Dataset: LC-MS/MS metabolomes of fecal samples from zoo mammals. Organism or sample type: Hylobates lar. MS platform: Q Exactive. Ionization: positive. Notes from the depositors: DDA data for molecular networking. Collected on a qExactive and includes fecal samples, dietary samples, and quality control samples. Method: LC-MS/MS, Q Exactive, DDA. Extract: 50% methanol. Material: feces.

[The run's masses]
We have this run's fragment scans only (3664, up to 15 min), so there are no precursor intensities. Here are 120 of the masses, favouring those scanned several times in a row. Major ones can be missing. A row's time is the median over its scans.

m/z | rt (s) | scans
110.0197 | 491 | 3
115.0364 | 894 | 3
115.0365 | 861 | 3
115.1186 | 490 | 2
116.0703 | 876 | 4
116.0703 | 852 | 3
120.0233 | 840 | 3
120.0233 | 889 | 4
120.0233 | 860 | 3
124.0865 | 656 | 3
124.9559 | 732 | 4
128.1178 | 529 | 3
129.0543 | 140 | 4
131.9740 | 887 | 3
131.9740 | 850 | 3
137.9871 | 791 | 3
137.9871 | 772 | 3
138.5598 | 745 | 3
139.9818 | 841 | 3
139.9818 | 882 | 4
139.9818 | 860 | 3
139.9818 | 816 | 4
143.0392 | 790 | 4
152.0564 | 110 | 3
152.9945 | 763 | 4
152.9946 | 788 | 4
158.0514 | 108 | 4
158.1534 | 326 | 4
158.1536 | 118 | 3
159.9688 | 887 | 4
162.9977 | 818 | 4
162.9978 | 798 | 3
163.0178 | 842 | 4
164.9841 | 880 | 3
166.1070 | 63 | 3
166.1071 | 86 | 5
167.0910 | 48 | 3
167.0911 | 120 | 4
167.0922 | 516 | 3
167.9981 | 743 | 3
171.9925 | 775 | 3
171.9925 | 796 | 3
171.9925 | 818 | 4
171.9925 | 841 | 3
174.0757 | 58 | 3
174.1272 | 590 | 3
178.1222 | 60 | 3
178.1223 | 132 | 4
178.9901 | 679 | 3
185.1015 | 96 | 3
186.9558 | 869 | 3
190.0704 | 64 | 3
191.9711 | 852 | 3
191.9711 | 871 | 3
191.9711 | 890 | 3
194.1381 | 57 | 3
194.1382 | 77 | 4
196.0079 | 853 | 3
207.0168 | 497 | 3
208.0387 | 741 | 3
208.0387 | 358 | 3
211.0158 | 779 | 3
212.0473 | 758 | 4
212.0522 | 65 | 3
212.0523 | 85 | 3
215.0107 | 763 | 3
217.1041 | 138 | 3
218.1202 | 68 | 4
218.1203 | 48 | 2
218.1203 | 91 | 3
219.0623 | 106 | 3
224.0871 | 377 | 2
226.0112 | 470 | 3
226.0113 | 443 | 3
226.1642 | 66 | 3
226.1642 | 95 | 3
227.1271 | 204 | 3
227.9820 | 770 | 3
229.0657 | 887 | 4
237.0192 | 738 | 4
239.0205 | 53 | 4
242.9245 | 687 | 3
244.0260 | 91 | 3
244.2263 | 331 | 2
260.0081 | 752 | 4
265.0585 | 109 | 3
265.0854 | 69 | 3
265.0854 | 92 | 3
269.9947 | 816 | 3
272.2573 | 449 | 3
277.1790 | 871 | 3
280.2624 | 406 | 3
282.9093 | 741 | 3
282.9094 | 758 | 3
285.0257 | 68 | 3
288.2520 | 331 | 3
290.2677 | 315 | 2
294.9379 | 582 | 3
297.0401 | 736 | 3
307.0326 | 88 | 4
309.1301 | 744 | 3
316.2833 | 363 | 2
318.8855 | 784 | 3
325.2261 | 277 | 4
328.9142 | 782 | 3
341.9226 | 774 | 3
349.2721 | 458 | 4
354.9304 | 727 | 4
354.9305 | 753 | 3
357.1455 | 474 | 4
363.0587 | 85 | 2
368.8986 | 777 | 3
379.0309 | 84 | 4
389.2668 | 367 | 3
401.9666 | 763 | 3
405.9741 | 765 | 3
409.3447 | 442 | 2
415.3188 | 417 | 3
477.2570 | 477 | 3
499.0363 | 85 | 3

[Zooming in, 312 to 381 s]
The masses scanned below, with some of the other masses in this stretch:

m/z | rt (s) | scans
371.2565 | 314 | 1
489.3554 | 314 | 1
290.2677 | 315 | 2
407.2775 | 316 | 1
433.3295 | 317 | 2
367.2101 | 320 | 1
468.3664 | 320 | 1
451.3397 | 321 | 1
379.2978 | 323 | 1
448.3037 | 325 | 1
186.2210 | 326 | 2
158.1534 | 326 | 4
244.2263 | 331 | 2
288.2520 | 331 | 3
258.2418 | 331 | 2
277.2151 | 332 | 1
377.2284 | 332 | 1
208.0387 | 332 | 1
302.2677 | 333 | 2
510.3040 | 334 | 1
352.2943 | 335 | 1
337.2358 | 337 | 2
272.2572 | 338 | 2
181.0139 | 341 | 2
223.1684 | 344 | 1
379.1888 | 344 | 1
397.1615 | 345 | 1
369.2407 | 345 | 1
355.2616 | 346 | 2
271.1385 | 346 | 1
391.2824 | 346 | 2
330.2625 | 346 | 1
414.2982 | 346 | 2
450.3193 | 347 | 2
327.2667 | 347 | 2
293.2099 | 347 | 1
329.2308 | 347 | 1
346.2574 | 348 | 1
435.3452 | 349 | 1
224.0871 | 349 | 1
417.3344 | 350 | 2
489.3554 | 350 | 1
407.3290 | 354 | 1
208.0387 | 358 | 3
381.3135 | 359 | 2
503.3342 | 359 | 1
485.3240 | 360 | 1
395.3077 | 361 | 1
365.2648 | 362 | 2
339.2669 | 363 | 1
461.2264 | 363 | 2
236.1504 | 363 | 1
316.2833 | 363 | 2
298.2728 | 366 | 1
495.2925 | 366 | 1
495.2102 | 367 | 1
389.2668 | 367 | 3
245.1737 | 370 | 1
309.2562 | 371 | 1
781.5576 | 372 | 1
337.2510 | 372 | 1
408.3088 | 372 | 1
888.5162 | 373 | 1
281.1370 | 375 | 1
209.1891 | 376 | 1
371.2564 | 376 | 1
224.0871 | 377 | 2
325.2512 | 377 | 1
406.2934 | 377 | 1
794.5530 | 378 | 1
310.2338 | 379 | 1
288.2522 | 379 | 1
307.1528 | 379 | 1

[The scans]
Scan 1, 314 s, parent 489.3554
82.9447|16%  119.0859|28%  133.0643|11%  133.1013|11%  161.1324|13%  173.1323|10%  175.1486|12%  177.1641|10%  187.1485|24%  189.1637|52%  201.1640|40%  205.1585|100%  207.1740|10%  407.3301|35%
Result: The ion is C30H49O5+. (p = 1.00).
Peak formulas, by exact mass:
119.0859 C9H11+
133.0643 C9H9O+
133.1013 C10H13+
161.1324 C12H17+
173.1323 C13H17+
175.1486 C13H19+
177.1641 C13H21+
187.1485 C14H19+
189.1637 C14H21+
201.1640 C15H21+
205.1585 C14H21O+
207.1740 C14H23O+
407.3301 C29H43O+

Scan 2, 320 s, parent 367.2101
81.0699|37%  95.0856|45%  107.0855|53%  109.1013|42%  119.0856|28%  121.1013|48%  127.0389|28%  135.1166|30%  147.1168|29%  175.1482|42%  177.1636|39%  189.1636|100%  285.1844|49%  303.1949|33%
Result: The ion is C20H31O6+. (p = 1.00).
Peak formulas, by exact mass:
81.0699 C6H9+
95.0856 C7H11+
107.0855 C8H11+
109.1013 C8H13+
119.0856 C9H11+
121.1013 C9H13+
127.0389 C6H7O3+
135.1166 C10H15+
147.1168 C11H15+
175.1482 C13H19+
177.1636 C13H21+
189.1636 C14H21+
285.1844 C19H25O2+
303.1949 C19H27O3+

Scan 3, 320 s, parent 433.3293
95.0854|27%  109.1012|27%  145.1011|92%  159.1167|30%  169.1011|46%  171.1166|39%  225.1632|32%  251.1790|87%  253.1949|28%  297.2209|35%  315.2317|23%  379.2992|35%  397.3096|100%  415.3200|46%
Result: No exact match. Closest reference: a known compound, CC(CO)C(O)CCC(C)C1CCC2C3C(O)CC4CC(O)CCC4(C)C3CC(O)C12C ([M+H-H2O]+ 435.3469), shifted by -2.0157 (-H2). Ion formula C27H45O4+. The link is tentative.
Peak formulas, by exact mass:
109.1012 C8H13+
145.1011 C11H13+
159.1167 C12H15+
169.1011 C13H13+
171.1166 C13H15+
225.1632 C17H21+
379.2992 C27H39O+
397.3096 C27H41O2+

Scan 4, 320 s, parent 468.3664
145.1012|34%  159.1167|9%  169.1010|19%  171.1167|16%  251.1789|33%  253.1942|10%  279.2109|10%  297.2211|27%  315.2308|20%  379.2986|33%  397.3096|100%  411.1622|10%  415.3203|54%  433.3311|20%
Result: Likely formula C27H46O5 ([M+NH4]+, ion C27H50NO5+). (p = 0.95). Class: Steroids and steroid derivatives.
Peak formulas, by exact mass:
145.1012 C11H13+
159.1167 C12H15+
169.1010 C13H13+
171.1167 C13H15+
251.1789 C19H23+
253.1942 C19H25+
379.2986 C27H39O+
397.3096 C27H41O2+
415.3203 C27H43O3+
433.3311 C27H45O4+

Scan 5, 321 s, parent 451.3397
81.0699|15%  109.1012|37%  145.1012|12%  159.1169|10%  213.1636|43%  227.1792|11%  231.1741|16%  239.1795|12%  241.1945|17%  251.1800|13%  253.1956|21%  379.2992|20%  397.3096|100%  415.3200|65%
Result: Comes out with scan 4, and the two masses fit one molecule, C27H46O5, as [M+NH4]+ there and [M+H]+ here. That would make the ion C27H47O5+.
Peak formulas, by exact mass:
81.0699 C6H9+
109.1012 C8H13+
145.1012 C11H13+
159.1169 C12H15+
213.1636 C16H21+
227.1792 C17H23+
231.1741 C16H23O+
239.1795 C18H23+
241.1945 C18H25+
379.2992 C27H39O+
397.3096 C27H41O2+
415.3200 C27H43O3+

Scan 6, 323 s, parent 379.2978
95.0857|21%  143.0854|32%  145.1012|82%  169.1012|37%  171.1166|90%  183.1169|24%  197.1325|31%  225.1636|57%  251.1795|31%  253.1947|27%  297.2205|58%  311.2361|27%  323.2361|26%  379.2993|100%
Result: The ion is C27H39O+. (p = 1.00).
Peak formulas, by exact mass:
95.0857 C7H11+
143.0854 C11H11+
145.1012 C11H13+
169.1012 C13H13+
171.1166 C13H15+
183.1169 C14H15+
197.1325 C15H17+
225.1636 C17H21+
251.1795 C19H23+
253.1947 C19H25+
297.2205 C21H29O+
311.2361 C22H31O+
323.2361 C23H31O+
379.2993 C27H39O+ precursor

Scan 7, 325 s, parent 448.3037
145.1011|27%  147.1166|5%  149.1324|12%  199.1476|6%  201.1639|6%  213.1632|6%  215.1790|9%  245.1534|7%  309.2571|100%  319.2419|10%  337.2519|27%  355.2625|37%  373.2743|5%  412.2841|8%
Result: The ion is C26H42NO5+. (p = 1.00). Class: Steroids and steroid derivatives.
Peak formulas, by exact mass:
145.1011 C11H13+
147.1166 C11H15+
149.1324 C11H17+
199.1476 C15H19+
201.1639 C15H21+
213.1632 C16H21+
215.1790 C16H23+
245.1534 C16H21O2+
309.2571 C23H33+
319.2419 C24H31+
337.2519 C24H33O+
355.2625 C24H35O2+
373.2743 C24H37O3+
412.2841 C26H38NO3+

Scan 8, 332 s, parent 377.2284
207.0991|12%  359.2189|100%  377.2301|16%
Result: Likely formula C20H34O5 ([M+Na]+, ion C20H34NaO5+). (p = 0.96).
Peak formulas, by exact mass:
207.0991 C10H16NaO3+
359.2189 C20H32NaO4+
377.2301 C20H34NaO5+ precursor

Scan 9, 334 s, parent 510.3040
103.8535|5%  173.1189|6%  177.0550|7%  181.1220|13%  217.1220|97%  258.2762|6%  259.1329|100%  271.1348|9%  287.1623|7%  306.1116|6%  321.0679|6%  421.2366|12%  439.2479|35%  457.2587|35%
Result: Tentative composition C27H44NO8+. (p = 0.80).
Peak formulas, by exact mass:
177.0550 C10H9O3+
181.1220 C11H17O2+
217.1220 C14H17O2+
259.1329 C16H19O3+
421.2366 C27H33O4+
439.2479 C27H35O5+
457.2587 C27H37O6+

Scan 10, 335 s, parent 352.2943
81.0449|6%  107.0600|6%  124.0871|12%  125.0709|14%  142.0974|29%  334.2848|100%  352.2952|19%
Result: Likely formula C20H37N3O2 ([M+H]+, ion C20H38N3O2+). (p = 0.99). Class: Fatty Acyls.
Structure candidates for C20H37N3O2 [M+H]+, most likely first:
CCCCCCCCCCCCCC(=O)NC(CO)Cc1cnc[nH]1 (in silico) (21%)
none of these (79%)
Peak formulas, by exact mass:
81.0449 C4H5N2+
107.0600 C6H7N2+
124.0871 C6H10N3+
125.0709 C6H9N2O+
142.0974 C6H12N3O+
334.2848 C20H36N3O+
352.2952 C20H38N3O2+ precursor

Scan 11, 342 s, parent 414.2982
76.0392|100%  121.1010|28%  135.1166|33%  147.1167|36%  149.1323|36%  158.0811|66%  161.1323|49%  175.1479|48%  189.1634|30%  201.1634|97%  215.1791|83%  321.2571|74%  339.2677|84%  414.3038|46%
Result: The ion is C26H40NO3+. (p = 1.00).
Peak formulas, by exact mass:
76.0392 C2H6NO2+
121.1010 C9H13+
135.1166 C10H15+
147.1167 C11H15+
149.1323 C11H17+
158.0811 C7H12NO3+
161.1323 C12H17+
175.1479 C13H19+
189.1634 C14H21+
201.1634 C15H21+
215.1791 C16H23+
321.2571 C24H33+
339.2677 C24H35O+
414.3038 C26H40NO3+ precursor

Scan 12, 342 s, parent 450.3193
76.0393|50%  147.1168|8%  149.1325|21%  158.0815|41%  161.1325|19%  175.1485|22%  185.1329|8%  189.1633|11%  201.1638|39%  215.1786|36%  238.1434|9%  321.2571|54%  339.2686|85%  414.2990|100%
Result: [M+H]+ of Glycoursodeoxycholic acid (C26H43NO5); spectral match. CC(CCC(O)=NCC(=O)O)C1CCC2C3C(O)CC4CC(O)CCC4(C)C3CCC12C.
Peak formulas, by exact mass:
76.0393 C2H6NO2+
149.1325 C11H17+
158.0815 C7H12NO3+
161.1325 C12H17+
175.1485 C13H19+
201.1638 C15H21+
215.1786 C16H23+
321.2571 C24H33+
339.2686 C24H35O+
414.2990 C26H40NO3+

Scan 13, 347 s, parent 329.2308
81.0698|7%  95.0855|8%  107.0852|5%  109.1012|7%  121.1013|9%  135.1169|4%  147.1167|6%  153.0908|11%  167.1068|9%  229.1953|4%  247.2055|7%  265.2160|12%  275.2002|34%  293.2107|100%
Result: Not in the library, but it fragments like 3a-7,12-diketo-cholanic-acid (CC(CCC(=O)O)C1CCC2C3C(=O)CC4CC(O)CCC4(C)C3CC(=O)C12C) offset by -76.0313 = -C6H4. Ion C18H33O5+, neutral C18H32O5. The formula is firmer than the structure.
Peak formulas, by exact mass:
81.0698 C6H9+
95.0855 C7H11+
107.0852 C8H11+
109.1012 C8H13+
121.1013 C9H13+
135.1169 C10H15+
147.1167 C11H15+
167.1068 C10H15O2+
229.1953 C17H25+
247.2055 C17H27O+
265.2160 C17H29O2+
275.2002 C18H27O2+
293.2107 C18H29O3+

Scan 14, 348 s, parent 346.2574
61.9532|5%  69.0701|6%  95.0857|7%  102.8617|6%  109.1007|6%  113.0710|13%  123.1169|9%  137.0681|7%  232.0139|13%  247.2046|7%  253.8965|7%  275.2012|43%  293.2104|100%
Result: The ion is C18H36NO5+. (p = 0.94).
Peak formulas, by exact mass:
69.0701 C5H9+
95.0857 C7H11+
109.1007 C8H13+
123.1169 C9H15+
247.2046 C17H27O+
275.2012 C18H27O2+
293.2104 C18H29O3+

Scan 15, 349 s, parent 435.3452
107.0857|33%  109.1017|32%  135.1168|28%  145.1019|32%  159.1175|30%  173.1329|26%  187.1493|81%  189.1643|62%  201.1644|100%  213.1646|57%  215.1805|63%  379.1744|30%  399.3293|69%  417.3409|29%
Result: The ion is C27H47O4+. (p = 0.99).
Structure candidates for C27H46O4 [M+H]+, most likely first:
3alpha,7alpha,12alpha-trihydroxy-5beta-cholestan-26-al, CC(C=O)CCCC(C)C1CCC2C3C(O)CC4CC(O)CCC4(C)C3CC(O)C12C (6%)
3beta,7beta-Dihydroxy-5beta-cholestan-26-oic acid, CC(CCCC(C)C1CCC2C3C(O)CC4CC(O)CCC4(C)C3CCC12C)C(=O)O (6%)
3alpha,7alpha,24-trihydroxy-5beta-cholestan-26-al, CC(C=O)C(O)CCC(C)C1CCC2C3C(O)CC4CC(O)CCC4(C)C3CCC12C (3%)
none of these (85%)
Peak formulas, by exact mass:
107.0857 C8H11+
109.1017 C8H13+
135.1168 C10H15+
145.1019 C11H13+
159.1175 C12H15+
173.1329 C13H17+
189.1643 C14H21+
201.1644 C15H21+
213.1646 C16H21+

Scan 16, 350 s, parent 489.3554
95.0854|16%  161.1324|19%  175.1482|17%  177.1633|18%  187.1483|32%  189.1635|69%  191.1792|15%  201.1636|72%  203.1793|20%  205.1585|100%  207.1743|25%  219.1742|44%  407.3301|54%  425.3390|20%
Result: Formula C30H48O5, ion [M+H]+. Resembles euscaphic acid (CC1CCC2(C(=O)O)CCC3(C)C(=CCC4C5(C)CC(O)C(O)C(C)(C)C5CCC43C)C2C1(C)O) but not peak for peak; possibly an isomer. The isomer uncaric acid (CC1CCC2(C(=O)O)CCC3(C)C(=CCC4C5(C)CCC(O)C(C)(C)C5C(O)CC43C)C2C1(C)O) fits about as well.
Peak formulas, by exact mass:
161.1324 C12H17+
175.1482 C13H19+
177.1633 C13H21+
187.1483 C14H19+
189.1635 C14H21+
191.1792 C14H23+
201.1636 C15H21+
205.1585 C14H21O+
207.1743 C14H23O+
219.1742 C15H23O+
407.3301 C29H43O+

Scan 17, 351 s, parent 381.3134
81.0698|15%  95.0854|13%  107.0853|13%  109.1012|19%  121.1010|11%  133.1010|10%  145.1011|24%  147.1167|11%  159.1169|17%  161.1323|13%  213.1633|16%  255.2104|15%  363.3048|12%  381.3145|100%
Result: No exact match. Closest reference: 22R-hydroxycholesterol (LMST01010086), CC(C)CCC(O)C(C)C1CCC2C3CC=C4CC(O)CCC4(C)C3CCC12C ([M+H-H2O]+ 385.3465), shifted by -4.0313 (-H4). That gives C27H41O+. The formula is firmer than the structure.
Peak formulas, by exact mass:
81.0698 C6H9+
95.0854 C7H11+
107.0853 C8H11+
109.1012 C8H13+
121.1010 C9H13+
133.1010 C10H13+
145.1011 C11H13+
147.1167 C11H15+
159.1169 C12H15+
161.1323 C12H17+
213.1633 C16H21+
255.2104 C19H27+
363.3048 C27H39+
381.3145 C27H41O+ precursor

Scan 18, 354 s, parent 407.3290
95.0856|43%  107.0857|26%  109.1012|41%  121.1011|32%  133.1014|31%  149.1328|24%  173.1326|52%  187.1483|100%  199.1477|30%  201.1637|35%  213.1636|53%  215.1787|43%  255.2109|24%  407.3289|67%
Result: The ion is C29H43O+. (p = 0.95).
Peak formulas, by exact mass:
95.0856 C7H11+
107.0857 C8H11+
109.1012 C8H13+
121.1011 C9H13+
133.1014 C10H13+
149.1328 C11H17+
173.1326 C13H17+
187.1483 C14H19+
199.1477 C15H19+
201.1637 C15H21+
213.1636 C16H21+
215.1787 C16H23+
255.2109 C19H27+
407.3289 C29H43O+ precursor

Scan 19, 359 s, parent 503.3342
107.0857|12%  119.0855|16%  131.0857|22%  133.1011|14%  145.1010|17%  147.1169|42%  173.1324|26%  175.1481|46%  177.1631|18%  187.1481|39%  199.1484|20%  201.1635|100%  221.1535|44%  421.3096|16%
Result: ilexgeninA, C30H46O6, [M+H]+, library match (level 2). SMILES CC1CCC2(C(=O)O)CCC3(C)C(=CCC4C5(C)CCC(O)C(C)(C(=O)O)C5CCC43C)C2C1(C)O.
Peak formulas, by exact mass:
107.0857 C8H11+
119.0855 C9H11+
131.0857 C10H11+
133.1011 C10H13+
145.1010 C11H13+
147.1169 C11H15+
173.1324 C13H17+
175.1481 C13H19+
177.1631 C13H21+
187.1481 C14H19+
199.1484 C15H19+
201.1635 C15H21+
221.1535 C14H21O2+
421.3096 C29H41O2+

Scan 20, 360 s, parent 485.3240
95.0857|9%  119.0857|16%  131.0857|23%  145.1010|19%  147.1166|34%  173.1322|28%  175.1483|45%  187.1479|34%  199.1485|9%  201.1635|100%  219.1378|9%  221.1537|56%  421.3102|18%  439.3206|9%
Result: Comes out with scan 19, and together they fit one molecule, C30H46O6, as [M+H]+ there and [M+H-H2O]+ here. The ion is then C30H45O5+.
Peak formulas, by exact mass:
95.0857 C7H11+
119.0857 C9H11+
131.0857 C10H11+
145.1010 C11H13+
147.1166 C11H15+
173.1322 C13H17+
175.1483 C13H19+
187.1479 C14H19+
199.1485 C15H19+
201.1635 C15H21+
219.1378 C14H19O2+
221.1537 C14H21O2+
421.3102 C29H41O2+
439.3206 C29H43O3+

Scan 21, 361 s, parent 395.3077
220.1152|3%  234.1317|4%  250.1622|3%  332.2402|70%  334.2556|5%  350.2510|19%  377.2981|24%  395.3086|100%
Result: Ranked ion formulas (unconfirmed): C23H43N2OS+ 0.90. Top candidate: [M+H]+ of C23H42N2OS. Under C23H43N2OS+: assigned product ions: 377.2981 C23H41N2S+, 350.2510 C21H36NOS+, 334.2556 C21H36NS+, 332.2402 C21H34NS+. Precursor loses H2O to 377.2981, C2H7N to 350.2510.

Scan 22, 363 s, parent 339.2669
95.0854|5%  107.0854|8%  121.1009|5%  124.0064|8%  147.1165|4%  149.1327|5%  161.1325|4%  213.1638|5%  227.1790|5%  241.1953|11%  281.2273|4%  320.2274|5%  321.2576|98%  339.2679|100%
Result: The ion is C24H35O+. (p = 0.91).
Peak formulas, by exact mass:
95.0854 C7H11+
107.0854 C8H11+
121.1009 C9H13+
147.1165 C11H15+
149.1327 C11H17+
161.1325 C12H17+
213.1638 C16H21+
227.1790 C17H23+
241.1953 C18H25+
281.2273 C21H29+
321.2576 C24H33+
339.2679 C24H35O+ precursor

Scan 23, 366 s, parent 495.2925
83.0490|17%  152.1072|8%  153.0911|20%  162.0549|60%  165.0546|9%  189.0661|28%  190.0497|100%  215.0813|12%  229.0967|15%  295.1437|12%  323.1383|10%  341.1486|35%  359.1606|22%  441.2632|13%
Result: Precursor loses 3 H2O to 441.2632. Fragments with one fitting formula: 153.0911 C9H13O2+, 152.1072 C9H14NO+, 83.0490 C5H7O+.

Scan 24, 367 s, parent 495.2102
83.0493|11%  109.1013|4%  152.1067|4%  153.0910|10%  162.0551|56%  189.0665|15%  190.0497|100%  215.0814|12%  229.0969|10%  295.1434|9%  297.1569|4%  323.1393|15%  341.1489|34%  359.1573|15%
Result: Tentative composition C27H31N2O7+. (p = 0.57).
Peak formulas, by exact mass:
83.0493 C5H7O+
152.1067 C9H14NO+
153.0910 C9H13O2+
162.0551 C9H8NO2+
189.0665 C10H9N2O2+
190.0497 C10H8NO3+
215.0814 C12H11N2O2+
229.0969 C13H13N2O2+
295.1434 C18H19N2O2+
323.1393 C19H19N2O3+
341.1489 C19H21N2O4+

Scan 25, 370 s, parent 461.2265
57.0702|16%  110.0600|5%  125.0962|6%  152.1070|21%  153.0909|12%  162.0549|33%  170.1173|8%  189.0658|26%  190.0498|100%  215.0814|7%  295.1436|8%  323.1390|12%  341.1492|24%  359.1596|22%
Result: Likely formula C24H32N2O7 ([M+H]+, ion C24H33N2O7+). (p = 0.95). Class: Quinolines and derivatives.
Peak formulas, by exact mass:
57.0702 C4H9+
110.0600 C6H8NO+
125.0962 C8H13O+
152.1070 C9H14NO+
153.0909 C9H13O2+
162.0549 C9H8NO2+
170.1173 C9H16NO2+
189.0658 C10H9N2O2+
190.0498 C10H8NO3+
215.0814 C12H11N2O2+
295.1436 C18H19N2O2+
341.1492 C19H21N2O4+
359.1596 C19H23N2O5+

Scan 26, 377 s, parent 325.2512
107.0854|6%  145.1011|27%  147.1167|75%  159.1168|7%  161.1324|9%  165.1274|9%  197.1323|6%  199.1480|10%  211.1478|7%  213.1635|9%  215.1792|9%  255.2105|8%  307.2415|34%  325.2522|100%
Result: The ion is C23H33O+. (p = 0.99).
Peak formulas, by exact mass:
107.0854 C8H11+
145.1011 C11H13+
147.1167 C11H15+
159.1168 C12H15+
161.1324 C12H17+
165.1274 C11H17O+
197.1323 C15H17+
199.1480 C15H19+
211.1478 C16H19+
213.1635 C16H21+
215.1792 C16H23+
255.2105 C19H27+
307.2415 C23H31+
325.2522 C23H33O+ precursor

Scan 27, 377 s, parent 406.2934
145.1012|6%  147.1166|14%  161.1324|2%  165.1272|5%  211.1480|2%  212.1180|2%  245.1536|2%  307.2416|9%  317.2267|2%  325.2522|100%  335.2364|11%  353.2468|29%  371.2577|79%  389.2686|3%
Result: The ion is C24H40NO4+. (p = 1.00). Class: Steroids and steroid derivatives.
Peak formulas, by exact mass:
145.1012 C11H13+
147.1166 C11H15+
165.1272 C11H17O+
307.2416 C23H31+
325.2522 C23H33O+
335.2364 C24H31O+
353.2468 C24H33O2+
371.2577 C24H35O3+

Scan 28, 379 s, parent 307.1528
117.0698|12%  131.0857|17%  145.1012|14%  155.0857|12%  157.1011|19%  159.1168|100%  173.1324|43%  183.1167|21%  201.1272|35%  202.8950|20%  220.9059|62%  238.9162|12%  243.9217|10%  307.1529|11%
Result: The ion is C17H23O5+. (p = 0.99).
Peak formulas, by exact mass:
117.0698 C9H9+
131.0857 C10H11+
145.1012 C11H13+
155.0857 C12H11+
157.1011 C12H13+
159.1168 C12H15+
173.1324 C13H17+
183.1167 C14H15+
201.1272 C14H17O+
307.1529 C17H23O5+ precursor

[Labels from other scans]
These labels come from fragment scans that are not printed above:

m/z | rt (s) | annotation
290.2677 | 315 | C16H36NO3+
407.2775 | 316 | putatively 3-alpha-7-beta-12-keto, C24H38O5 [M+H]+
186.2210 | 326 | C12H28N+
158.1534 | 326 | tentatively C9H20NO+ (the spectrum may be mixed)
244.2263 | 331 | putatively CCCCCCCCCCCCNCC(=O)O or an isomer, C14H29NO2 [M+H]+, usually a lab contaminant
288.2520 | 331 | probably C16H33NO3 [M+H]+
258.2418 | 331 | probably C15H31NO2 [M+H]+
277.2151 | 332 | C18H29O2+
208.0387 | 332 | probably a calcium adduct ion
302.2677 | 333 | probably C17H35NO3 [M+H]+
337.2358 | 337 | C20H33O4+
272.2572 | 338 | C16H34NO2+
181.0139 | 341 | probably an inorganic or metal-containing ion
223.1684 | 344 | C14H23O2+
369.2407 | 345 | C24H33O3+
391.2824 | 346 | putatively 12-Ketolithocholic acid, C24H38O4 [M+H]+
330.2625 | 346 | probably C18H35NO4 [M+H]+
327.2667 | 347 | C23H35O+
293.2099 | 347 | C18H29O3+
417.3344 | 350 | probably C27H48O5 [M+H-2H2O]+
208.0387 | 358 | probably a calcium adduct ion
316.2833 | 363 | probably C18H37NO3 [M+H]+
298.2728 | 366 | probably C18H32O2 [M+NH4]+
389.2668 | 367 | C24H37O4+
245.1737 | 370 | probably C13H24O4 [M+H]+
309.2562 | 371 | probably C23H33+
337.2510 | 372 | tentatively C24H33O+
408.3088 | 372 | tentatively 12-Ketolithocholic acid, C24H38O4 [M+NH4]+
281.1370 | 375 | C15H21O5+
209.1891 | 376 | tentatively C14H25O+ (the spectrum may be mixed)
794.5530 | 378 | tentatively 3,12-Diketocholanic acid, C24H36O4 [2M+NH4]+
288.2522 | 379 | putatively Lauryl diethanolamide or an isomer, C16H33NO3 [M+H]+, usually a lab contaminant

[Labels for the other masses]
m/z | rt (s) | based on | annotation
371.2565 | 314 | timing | probably [M+H-2H2O]+ of the molecule that gives 407.2775 (putatively 3-alpha-7-beta-12-keto)
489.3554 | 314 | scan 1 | C30H49O5+
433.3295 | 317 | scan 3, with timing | probably [M+H-H2O]+ of the molecule that gives 451.3397 (C27H46O5)
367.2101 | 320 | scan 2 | C20H31O6+
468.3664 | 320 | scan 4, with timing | probably [M+NH4]+ of the molecule that gives 451.3397 (C27H46O5)
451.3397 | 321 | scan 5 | probably C27H46O5 [M+H]+
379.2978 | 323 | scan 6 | C27H39O+
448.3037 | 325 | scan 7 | C26H42NO5+
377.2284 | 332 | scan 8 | probably C20H34O5 [M+Na]+
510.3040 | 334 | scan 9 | tentatively C27H44NO8+
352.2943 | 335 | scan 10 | probably C20H37N3O2 [M+H]+
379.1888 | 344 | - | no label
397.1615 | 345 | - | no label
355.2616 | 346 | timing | probably [M+H-2H2O]+ of the molecule that gives 391.2824 (putatively 12-Ketolithocholic acid)
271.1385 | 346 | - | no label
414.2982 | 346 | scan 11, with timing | probably [M+H-2H2O]+ of the molecule that gives 450.3193 (putatively Glycoursodeoxycholic acid)
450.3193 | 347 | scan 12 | putatively Glycoursodeoxycholic acid, C26H43NO5 [M+H]+
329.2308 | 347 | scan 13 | C18H33O5+
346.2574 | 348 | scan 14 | C18H36NO5+
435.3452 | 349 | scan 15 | C27H47O4+
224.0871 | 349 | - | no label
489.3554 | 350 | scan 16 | tentatively euscaphic acid or an isomer, C30H48O5 [M+H]+
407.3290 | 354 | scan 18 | C29H43O+
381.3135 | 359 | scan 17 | C27H41O+
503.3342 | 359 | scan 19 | putatively ilexgeninA, C30H46O6 [M+H]+
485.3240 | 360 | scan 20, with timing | probably [M+H-H2O]+ of the molecule that gives 503.3342 (putatively ilexgeninA)
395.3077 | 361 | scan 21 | no label
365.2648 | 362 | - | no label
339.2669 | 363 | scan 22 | C24H35O+
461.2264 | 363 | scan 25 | probably C24H32N2O7 [M+H]+
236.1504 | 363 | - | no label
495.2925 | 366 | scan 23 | no label
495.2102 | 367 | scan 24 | tentatively C27H31N2O7+
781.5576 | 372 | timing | probably [2M+H]+ of the molecule that gives 408.3088 (tentatively 12-Ketolithocholic acid)
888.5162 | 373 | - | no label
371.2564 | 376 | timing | probably [M+H-H2O]+ of the molecule that gives 794.5530 (tentatively 3,12-Diketocholanic acid)
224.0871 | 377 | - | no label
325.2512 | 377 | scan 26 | C23H33O+
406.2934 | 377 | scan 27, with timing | probably [M+NH4]+ of the molecule that gives 794.5530 (tentatively 3,12-Diketocholanic acid)
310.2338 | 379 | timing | probably [M+Na]+ of the molecule that gives 288.2522 (putatively Lauryl diethanolamide or an isomer), usually a lab contaminant
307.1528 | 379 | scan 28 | C17H23O5+

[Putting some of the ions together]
- At 316 s, 2 masses probably come from one molecule, putatively 3-alpha-7-beta-12-keto (C24H38O5): 407.2775 [M+H]+ and 371.2565 [M+H-2H2O]+.
- At 321 s, 3 masses probably come from one molecule, C27H46O5: 451.3397 [M+H]+, 468.3664 [M+NH4]+ and 433.3295 [M+H-H2O]+.
- At 346 s, 2 masses probably come from one molecule, putatively 12-Ketolithocholic acid (C24H38O4): 391.2824 [M+H]+ and 355.2616 [M+H-2H2O]+.
- At 347 s, 2 masses probably come from one molecule, putatively Glycoursodeoxycholic acid (C26H43NO5): 450.3193 [M+H]+ and 414.2982 [M+H-2H2O]+.
- At 359 s, 2 masses probably come from one molecule, putatively ilexgeninA (C30H46O6): 503.3342 [M+H]+ and 485.3240 [M+H-H2O]+.
- At 372 s, 2 masses probably come from one molecule, tentatively 12-Ketolithocholic acid (C24H38O4): 408.3088 [M+NH4]+ and 781.5576 [2M+H]+.
- At 378 s, 3 masses probably come from one molecule, tentatively 3,12-Diketocholanic acid (C24H36O4): 794.5530 [2M+NH4]+, 406.2934 [M+NH4]+ and 371.2564 [M+H-H2O]+.
- At 379 s, 2 masses probably come from one molecule, putatively Lauryl diethanolamide or an isomer (C16H33NO3), usually a lab contaminant: 288.2522 [M+H]+ and 310.2338 [M+Na]+.